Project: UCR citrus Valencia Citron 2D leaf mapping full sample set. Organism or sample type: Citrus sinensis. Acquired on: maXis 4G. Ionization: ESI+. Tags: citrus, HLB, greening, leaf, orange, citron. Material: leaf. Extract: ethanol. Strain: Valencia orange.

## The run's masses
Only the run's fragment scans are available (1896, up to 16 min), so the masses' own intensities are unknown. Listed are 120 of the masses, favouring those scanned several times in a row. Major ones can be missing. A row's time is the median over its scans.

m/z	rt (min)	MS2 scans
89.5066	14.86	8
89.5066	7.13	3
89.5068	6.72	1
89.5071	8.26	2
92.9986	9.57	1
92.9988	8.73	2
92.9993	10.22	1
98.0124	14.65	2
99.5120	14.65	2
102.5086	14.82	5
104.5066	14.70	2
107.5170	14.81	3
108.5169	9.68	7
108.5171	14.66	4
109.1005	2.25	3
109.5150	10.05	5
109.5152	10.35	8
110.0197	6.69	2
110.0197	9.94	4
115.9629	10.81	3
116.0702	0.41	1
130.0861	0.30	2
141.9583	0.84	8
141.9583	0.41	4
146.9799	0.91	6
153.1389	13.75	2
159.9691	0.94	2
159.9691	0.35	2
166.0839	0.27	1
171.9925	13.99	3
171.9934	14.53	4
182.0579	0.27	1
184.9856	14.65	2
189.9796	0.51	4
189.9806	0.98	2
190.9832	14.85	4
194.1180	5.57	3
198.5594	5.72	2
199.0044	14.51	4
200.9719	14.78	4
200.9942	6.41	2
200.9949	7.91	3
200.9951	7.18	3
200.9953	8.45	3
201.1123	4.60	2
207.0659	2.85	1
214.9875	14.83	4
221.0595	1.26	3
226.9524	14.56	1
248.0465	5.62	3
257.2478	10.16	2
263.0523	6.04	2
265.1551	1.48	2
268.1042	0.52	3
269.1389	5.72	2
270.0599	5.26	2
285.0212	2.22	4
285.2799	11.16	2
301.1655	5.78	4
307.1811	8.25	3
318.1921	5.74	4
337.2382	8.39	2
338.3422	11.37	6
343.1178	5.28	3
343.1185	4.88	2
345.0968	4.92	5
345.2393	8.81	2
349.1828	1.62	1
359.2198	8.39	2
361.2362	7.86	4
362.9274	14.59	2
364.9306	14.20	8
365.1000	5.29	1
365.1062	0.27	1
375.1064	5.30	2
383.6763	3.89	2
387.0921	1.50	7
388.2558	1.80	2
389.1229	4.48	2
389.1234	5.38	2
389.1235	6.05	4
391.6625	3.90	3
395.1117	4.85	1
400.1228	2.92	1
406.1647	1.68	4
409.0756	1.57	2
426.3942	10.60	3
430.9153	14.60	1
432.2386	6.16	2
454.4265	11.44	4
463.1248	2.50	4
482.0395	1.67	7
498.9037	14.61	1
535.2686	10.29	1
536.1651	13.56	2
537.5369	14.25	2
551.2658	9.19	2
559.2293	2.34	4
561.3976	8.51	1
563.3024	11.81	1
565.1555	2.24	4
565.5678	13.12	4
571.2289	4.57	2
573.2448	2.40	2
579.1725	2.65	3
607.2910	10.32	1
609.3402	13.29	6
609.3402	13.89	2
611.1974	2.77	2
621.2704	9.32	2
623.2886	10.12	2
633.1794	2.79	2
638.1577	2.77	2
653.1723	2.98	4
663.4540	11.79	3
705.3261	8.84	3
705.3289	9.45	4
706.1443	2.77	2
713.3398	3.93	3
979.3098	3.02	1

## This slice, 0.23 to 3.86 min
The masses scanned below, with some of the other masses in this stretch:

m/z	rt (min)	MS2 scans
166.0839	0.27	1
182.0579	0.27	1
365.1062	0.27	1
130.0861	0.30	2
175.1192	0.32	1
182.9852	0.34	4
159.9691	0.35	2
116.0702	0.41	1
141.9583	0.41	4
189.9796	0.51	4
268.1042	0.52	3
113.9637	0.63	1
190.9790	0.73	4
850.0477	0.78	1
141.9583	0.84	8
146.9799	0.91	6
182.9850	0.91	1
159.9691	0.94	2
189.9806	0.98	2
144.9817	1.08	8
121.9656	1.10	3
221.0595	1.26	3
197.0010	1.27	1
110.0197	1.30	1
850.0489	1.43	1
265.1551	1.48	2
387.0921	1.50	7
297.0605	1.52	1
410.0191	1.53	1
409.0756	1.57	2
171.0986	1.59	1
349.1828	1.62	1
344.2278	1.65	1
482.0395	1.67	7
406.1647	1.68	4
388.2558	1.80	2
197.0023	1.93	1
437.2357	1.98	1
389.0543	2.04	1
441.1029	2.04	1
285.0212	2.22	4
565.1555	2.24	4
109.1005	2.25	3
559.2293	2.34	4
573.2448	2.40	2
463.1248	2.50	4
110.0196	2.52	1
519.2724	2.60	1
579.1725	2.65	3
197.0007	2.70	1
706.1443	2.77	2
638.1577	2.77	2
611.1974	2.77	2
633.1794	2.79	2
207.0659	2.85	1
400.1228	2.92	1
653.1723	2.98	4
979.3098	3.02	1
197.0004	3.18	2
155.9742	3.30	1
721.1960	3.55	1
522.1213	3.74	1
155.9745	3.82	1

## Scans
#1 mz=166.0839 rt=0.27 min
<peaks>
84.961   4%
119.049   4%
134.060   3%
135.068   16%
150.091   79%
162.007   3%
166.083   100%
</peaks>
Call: Ion formula probably C7H13NNaO2+. Another ion of the same compound would help confirm this.

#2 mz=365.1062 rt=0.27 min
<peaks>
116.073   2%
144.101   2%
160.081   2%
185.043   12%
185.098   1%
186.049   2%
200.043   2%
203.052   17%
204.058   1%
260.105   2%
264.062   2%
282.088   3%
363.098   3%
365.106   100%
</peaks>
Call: Ion formula probably C12H22NaO11+. Confidence 0.90.
Peaks: 185.043 C6H10NaO5+; 203.052 C6H12NaO6+

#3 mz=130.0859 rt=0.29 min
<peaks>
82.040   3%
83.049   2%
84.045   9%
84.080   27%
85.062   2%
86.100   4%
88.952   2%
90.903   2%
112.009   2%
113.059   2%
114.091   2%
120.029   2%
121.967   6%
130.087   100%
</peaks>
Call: Ion C6H12NO2+, likely [M+H]+ of C6H11NO2; structure open. Confidence 0.81.
Candidates for C6H11NO2 [M+H]+, with the chance of each: 19% cycloleucine, NC1(C(=O)O)CCCC1; 81% other
Peaks: 83.049 C5H7O+ (CH5NO lost); 84.045 C4H6NO+ (C2H6O lost); 84.080 C5H10N+ (CH2O2 lost); 113.059 C6H9O2+ (NH3 lost); 130.087 C6H12NO2+ (precursor)

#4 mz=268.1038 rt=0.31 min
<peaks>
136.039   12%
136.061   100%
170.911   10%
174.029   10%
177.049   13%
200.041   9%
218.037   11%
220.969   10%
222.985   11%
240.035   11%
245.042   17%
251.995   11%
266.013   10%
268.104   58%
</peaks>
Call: Ion formula probably C10H14N5O4+. Confidence 0.57.
Peaks: 136.039 C7H6NO2+; 136.061 C5H6N5+; 200.041 C5H6N5O4+ (C5H8 lost); 268.104 C10H14N5O4+ (precursor)

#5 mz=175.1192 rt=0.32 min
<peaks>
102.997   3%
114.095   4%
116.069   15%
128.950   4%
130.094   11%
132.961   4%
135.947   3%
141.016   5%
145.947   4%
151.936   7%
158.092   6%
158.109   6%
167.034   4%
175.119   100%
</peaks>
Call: [M+H]+ of C6H14N4O2; a weak lead is Arginine, NC(N)=NCCCC(N)C(=O)O or something close to it.

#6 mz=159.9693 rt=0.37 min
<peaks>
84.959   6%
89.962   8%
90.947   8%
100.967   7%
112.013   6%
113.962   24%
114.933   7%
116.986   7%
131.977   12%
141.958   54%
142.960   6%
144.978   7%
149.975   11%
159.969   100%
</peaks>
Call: Losses from the precursor: H2O to 141.958.

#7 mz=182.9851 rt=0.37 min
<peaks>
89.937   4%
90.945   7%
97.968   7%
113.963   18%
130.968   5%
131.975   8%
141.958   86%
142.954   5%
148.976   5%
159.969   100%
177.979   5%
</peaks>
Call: Reads as inorganic or metal-containing ion. Confidence 0.80.

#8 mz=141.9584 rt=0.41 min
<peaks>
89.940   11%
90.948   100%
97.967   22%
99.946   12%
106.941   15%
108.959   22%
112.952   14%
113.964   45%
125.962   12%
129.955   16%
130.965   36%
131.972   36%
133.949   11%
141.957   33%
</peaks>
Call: Reads as inorganic or metal-containing ion. Confidence 0.80.

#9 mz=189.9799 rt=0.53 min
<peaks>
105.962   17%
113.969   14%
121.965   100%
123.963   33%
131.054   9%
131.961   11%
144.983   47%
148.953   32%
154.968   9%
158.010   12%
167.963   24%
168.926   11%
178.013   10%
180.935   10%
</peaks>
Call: Reads as inorganic or metal-containing ion. This scan alone may not settle the call. Confidence 0.78.

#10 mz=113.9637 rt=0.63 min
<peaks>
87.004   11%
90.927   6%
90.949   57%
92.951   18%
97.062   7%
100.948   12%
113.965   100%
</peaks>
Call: Reads as inorganic or metal-containing ion. Confidence 0.80.

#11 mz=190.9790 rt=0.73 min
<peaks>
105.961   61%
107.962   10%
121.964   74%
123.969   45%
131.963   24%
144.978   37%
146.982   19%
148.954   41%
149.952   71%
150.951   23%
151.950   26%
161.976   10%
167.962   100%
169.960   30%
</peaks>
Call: Reads as inorganic or metal-containing ion. Confidence 0.80.

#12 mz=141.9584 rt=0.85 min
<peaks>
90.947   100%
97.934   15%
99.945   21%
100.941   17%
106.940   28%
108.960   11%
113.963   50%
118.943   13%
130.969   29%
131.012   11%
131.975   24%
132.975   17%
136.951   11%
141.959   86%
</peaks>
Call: Reads as inorganic or metal-containing ion. Confidence 0.80.

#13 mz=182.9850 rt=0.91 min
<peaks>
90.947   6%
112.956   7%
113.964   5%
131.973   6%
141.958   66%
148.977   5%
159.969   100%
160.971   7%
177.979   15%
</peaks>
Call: Reads as inorganic or metal-containing ion. Confidence 0.80.

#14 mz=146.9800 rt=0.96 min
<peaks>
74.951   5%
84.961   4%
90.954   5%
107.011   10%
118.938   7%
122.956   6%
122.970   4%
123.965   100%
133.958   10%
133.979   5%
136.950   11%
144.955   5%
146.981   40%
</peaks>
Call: Reads as inorganic or metal-containing ion. This scan alone may not settle the call. Confidence 0.78.

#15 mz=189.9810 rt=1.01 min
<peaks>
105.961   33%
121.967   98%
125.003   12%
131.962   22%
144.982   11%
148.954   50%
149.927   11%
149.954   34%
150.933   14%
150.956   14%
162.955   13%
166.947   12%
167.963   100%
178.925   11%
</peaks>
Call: Reads as inorganic or metal-containing ion. Confidence 0.80.

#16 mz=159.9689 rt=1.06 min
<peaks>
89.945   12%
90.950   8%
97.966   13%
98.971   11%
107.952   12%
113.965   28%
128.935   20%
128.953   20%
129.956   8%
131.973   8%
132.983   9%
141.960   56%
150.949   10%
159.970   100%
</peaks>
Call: Ion formula probably C4H2NO4S+. This spectrum alone may not be enough to confirm it.

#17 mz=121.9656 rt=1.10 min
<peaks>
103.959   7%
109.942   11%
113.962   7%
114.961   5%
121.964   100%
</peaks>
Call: Reads as inorganic or metal-containing ion. This scan alone may not settle the call. Confidence 0.78.

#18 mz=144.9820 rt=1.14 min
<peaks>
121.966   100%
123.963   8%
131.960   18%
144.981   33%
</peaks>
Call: Reads as inorganic or metal-containing ion. Confidence 0.80.

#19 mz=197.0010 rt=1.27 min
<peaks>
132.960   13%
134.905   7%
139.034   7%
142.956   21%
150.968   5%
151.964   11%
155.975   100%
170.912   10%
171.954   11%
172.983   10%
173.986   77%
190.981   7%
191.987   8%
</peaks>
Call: Reads as inorganic or metal-containing ion. Confidence 0.80.

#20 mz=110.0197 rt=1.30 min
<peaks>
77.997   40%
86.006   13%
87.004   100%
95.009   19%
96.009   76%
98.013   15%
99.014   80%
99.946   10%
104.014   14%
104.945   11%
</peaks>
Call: Reads as inorganic or metal-containing ion. Confidence 0.81.

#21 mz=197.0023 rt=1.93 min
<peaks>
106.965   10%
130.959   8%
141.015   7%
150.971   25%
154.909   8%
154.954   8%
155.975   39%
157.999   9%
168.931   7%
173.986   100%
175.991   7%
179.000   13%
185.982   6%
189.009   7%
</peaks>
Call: Reads as inorganic or metal-containing ion. Confidence 0.80.

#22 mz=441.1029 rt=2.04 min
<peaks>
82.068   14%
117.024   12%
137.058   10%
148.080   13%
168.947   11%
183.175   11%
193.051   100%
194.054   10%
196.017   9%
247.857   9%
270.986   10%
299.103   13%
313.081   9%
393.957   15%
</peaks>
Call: Ion formula C19H21O12+; adduct and structure open. This scan alone may not settle the call.

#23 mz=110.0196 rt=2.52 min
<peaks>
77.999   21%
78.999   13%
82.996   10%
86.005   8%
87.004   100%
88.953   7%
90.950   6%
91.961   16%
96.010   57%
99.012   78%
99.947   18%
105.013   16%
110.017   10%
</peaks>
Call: Reads as inorganic or metal-containing ion. Confidence 0.81.

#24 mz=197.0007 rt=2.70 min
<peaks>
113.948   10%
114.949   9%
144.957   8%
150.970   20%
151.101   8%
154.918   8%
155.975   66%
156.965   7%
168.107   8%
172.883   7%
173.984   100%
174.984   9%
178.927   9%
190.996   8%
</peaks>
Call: Reads as inorganic or metal-containing ion. Confidence 0.80.

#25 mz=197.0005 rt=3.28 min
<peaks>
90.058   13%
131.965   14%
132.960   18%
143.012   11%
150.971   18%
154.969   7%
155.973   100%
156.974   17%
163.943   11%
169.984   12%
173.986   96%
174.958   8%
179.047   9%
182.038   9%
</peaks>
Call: Reads as inorganic or metal-containing ion. Confidence 0.80.

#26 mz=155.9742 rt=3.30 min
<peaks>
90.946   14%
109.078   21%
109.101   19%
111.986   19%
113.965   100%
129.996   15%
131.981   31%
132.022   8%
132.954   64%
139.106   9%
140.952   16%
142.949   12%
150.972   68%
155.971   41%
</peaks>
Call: Reads as inorganic or metal-containing ion. Confidence 0.80.

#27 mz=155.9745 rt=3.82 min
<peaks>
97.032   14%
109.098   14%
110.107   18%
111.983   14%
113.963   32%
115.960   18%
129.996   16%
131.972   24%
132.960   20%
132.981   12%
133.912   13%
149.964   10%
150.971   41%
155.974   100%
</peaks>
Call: Reads as inorganic or metal-containing ion. This scan alone may not settle the call. Confidence 0.78.

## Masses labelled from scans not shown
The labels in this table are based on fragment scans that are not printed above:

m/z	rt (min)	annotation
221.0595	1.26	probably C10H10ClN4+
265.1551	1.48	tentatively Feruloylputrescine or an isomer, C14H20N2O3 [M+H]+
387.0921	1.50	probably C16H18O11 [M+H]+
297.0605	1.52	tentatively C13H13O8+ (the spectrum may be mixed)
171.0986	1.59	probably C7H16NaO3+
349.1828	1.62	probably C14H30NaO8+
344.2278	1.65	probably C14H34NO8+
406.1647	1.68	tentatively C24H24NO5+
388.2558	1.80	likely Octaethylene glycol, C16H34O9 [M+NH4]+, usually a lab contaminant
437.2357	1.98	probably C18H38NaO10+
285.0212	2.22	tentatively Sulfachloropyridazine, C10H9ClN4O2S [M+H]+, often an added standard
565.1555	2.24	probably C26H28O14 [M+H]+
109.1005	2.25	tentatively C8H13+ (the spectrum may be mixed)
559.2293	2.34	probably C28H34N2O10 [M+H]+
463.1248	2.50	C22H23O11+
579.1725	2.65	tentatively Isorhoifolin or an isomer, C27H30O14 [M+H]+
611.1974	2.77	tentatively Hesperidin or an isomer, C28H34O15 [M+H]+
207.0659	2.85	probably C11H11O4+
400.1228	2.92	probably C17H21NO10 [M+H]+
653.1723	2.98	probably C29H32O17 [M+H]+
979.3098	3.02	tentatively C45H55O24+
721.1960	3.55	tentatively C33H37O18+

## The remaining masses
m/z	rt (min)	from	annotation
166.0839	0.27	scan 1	tentatively C7H13NNaO2+
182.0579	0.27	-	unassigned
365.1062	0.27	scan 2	tentatively C12H22NaO11+
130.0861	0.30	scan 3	probably C6H11NO2 [M+H]+
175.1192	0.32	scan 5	tentatively Arginine or an isomer, C6H14N4O2 [M+H]+
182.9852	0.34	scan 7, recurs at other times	probably an inorganic or metal-containing ion (perhaps background, or a peak's tail)
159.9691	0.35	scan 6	unassigned
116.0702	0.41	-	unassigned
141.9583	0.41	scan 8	probably an inorganic or metal-containing ion
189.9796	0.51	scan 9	probably an inorganic or metal-containing ion
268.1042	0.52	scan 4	tentatively C10H14N5O4+
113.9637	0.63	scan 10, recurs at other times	probably an inorganic or metal-containing ion (perhaps background, or a peak's tail)
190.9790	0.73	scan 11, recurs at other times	probably an inorganic or metal-containing ion (perhaps background, or a peak's tail)
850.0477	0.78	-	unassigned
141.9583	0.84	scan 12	probably an inorganic or metal-containing ion
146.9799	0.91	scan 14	probably an inorganic or metal-containing ion
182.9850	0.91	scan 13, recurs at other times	probably an inorganic or metal-containing ion (perhaps background, or a peak's tail)
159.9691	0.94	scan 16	tentatively C4H2NO4S+
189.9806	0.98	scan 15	probably an inorganic or metal-containing ion
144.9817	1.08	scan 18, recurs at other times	probably an inorganic or metal-containing ion (perhaps background, or a peak's tail)
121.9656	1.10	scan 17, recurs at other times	probably an inorganic or metal-containing ion (perhaps background, or a peak's tail)
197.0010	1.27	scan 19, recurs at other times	probably an inorganic or metal-containing ion (perhaps background, or a peak's tail)
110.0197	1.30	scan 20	probably an inorganic or metal-containing ion
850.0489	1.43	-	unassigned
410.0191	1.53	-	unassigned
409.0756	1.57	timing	probably [M+Na]+ of the molecule that gives 387.0921 (C16H18O11)
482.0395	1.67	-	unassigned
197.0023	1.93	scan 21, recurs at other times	probably an inorganic or metal-containing ion (perhaps background, or a peak's tail)
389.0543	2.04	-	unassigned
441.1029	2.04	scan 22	probably C19H21O12+
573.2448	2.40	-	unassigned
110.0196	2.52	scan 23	probably an inorganic or metal-containing ion
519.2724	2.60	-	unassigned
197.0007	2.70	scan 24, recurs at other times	probably an inorganic or metal-containing ion (perhaps background, or a peak's tail)
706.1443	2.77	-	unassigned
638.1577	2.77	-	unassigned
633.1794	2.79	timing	probably [M+Na]+ of the molecule that gives 611.1974 (tentatively Hesperidin or an isomer)
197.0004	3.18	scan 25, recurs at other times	probably an inorganic or metal-containing ion (perhaps background, or a peak's tail)
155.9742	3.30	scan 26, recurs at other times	probably an inorganic or metal-containing ion (perhaps background, or a peak's tail)
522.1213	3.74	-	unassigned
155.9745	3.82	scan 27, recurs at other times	probably an inorganic or metal-containing ion (perhaps background, or a peak's tail)

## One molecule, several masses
- At 1.50 min, 2 masses probably come from one molecule, C16H18O11: 387.0921 [M+H]+ and 409.0756 [M+Na]+.
- At 2.77 min, 2 masses probably come from one molecule, tentatively Hesperidin or an isomer (C28H34O15): 611.1974 [M+H]+ and 633.1794 [M+Na]+.